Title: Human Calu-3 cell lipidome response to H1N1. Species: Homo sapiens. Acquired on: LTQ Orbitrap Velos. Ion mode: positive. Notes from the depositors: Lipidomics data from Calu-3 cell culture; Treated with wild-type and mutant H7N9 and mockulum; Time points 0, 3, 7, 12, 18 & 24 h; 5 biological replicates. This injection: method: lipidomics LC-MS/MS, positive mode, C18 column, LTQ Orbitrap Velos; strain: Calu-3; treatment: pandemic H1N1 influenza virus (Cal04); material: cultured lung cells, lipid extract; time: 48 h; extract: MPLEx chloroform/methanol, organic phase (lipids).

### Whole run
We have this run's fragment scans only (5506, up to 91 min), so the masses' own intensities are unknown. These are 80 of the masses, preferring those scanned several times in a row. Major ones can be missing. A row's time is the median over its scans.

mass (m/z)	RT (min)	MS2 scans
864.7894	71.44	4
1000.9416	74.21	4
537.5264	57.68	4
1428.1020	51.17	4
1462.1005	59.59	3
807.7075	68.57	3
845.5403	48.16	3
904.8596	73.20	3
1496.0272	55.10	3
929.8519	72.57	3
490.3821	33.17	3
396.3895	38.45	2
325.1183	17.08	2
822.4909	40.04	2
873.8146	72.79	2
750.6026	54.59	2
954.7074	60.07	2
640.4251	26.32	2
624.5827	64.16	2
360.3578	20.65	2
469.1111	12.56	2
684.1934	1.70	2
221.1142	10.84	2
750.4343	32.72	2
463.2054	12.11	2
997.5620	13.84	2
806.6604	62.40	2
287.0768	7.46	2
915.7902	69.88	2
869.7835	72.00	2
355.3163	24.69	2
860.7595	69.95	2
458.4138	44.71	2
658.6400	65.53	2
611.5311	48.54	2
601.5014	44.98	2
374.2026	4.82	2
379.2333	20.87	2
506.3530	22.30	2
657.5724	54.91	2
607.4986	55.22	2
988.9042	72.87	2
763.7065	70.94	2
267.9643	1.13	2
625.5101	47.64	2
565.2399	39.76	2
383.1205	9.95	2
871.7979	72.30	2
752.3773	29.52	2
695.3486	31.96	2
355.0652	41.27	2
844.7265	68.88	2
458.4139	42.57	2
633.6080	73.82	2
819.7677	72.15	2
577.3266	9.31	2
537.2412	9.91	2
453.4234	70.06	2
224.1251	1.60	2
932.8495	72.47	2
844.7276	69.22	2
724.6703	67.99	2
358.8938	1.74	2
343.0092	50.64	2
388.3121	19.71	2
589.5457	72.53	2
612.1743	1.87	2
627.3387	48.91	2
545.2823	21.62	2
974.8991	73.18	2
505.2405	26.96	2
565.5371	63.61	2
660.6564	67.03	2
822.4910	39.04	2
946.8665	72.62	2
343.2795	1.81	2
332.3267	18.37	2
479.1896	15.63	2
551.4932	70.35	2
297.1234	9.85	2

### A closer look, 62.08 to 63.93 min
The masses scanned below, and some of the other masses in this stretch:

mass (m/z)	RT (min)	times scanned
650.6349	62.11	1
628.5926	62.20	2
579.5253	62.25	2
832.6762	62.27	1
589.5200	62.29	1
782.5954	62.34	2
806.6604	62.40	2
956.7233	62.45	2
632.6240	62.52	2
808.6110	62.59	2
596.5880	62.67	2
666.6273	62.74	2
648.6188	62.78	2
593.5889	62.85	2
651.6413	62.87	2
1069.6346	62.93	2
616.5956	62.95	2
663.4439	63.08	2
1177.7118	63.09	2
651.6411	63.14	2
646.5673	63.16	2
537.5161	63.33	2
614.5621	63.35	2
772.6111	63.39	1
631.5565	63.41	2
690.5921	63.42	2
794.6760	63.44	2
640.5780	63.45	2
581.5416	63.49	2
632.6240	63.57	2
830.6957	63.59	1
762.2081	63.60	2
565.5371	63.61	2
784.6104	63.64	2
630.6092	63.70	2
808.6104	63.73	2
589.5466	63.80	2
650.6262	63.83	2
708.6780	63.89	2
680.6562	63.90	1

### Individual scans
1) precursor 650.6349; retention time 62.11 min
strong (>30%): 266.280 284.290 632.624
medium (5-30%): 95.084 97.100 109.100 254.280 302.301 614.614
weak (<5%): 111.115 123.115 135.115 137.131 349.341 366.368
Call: Neutral losses: H2O to 632.624, 2 H2O to 614.614.

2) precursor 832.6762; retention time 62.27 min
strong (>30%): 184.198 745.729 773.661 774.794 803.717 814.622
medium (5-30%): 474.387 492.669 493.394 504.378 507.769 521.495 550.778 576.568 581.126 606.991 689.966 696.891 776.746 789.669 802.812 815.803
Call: Best ion formula, uncertain: C47H95NO8P+. This scan alone may not settle the call.

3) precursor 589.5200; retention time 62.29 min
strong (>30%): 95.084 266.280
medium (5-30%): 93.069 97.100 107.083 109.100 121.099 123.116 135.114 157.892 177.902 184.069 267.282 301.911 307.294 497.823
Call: Best ion formula, uncertain: C38H69O4+. This scan alone may not settle the call.

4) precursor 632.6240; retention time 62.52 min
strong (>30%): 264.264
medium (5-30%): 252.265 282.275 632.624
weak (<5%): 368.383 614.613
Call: Best ion formula, uncertain: C42H80NO2+. The selected precursor is its M+2 isotope peak.

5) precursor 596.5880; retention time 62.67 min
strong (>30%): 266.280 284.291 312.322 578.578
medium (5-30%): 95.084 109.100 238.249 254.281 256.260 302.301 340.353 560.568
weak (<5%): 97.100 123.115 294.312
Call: Neutral losses: H2O to 578.578, 2 H2O to 560.568.

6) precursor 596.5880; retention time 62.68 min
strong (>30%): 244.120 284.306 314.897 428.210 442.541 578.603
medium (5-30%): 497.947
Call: Reads as inorganic or metal-containing ion.

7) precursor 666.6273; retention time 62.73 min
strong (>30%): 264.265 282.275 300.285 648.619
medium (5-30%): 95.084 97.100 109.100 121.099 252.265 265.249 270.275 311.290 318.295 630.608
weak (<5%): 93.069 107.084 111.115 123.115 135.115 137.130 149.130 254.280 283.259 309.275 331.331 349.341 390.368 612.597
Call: Neutral losses: H2O to 648.619, 2 H2O to 630.608.

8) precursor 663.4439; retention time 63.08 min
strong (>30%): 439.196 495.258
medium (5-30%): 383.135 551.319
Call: Formula candidates: C36H64NaO9+ 0.27; C38H63O9+ 0.14.

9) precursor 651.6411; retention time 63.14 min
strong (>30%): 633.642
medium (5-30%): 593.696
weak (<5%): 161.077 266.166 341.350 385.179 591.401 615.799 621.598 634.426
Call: Reads as inorganic or metal-containing ion.

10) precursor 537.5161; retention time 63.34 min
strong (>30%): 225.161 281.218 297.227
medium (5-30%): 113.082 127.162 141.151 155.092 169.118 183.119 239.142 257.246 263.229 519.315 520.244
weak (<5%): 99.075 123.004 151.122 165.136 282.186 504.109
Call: By mass alone: 155.092 C6H11N4O+, 113.082 C4H9N4+.

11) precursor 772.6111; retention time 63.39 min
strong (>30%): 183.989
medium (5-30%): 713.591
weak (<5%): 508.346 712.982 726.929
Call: Best ion formula, uncertain: C42H86NNaO7P+. The selected precursor is its M+2 isotope peak.

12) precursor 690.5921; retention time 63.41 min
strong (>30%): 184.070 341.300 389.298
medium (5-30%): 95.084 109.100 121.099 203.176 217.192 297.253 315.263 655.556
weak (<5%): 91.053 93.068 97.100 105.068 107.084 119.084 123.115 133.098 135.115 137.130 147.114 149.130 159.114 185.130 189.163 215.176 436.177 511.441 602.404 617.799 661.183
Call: Reads as inorganic or metal-containing ion. This scan alone may not settle the call.

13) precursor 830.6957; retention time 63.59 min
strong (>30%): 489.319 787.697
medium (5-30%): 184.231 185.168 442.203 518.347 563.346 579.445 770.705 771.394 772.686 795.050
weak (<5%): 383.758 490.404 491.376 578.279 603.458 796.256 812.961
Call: A weak lead: PC O-40:1, C48H96NO7P, [M+H]+. This scan alone may not settle the call.
Annotated peaks: 787.697 C47H96O6P+ loss of HNCO; 490.404 C27H57NO4P+

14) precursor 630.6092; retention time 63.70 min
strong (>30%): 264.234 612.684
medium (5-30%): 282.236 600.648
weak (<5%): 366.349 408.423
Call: Reads as inorganic or metal-containing ion. This scan alone may not settle the call.

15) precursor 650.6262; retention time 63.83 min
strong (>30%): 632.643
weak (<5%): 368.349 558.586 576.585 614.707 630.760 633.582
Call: Reads as inorganic or metal-containing ion.

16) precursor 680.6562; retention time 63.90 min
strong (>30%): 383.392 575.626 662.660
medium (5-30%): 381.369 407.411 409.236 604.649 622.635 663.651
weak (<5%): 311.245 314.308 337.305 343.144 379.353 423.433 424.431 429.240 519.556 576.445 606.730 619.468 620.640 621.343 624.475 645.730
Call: Best ion formula, uncertain: C43H86NO4+.

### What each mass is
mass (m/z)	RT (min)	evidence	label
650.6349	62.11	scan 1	unknown
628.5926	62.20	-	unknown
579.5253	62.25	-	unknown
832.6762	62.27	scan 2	tentatively C47H95NO8P+
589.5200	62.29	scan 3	tentatively C38H69O4+
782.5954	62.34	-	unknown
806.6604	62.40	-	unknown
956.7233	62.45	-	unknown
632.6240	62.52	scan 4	perhaps an isotope peak of C42H80NO2+
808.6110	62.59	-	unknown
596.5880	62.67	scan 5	unknown
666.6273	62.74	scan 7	unknown
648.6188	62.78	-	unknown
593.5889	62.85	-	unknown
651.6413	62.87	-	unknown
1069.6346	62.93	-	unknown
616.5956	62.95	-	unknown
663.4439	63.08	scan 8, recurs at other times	unknown (perhaps background, or a peak's tail)
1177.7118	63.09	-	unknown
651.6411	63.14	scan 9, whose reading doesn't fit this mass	unknown
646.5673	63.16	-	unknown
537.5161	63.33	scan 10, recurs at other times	unknown (perhaps background, or a peak's tail)
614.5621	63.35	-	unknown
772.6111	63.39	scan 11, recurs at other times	perhaps an isotope peak of C42H86NNaO7P+ (perhaps background, or a peak's tail)
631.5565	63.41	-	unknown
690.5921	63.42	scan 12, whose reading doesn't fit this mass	unknown
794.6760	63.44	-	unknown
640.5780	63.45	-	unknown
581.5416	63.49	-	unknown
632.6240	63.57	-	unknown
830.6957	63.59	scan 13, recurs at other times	tentatively PC O-40:1, C48H96NO7P [M+H]+ (perhaps background, or a peak's tail)
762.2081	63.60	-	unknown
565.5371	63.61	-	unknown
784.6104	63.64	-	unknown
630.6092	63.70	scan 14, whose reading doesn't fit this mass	unknown
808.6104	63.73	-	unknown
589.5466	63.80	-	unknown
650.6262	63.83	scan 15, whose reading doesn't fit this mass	unknown
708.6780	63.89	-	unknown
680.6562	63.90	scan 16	tentatively C43H86NO4+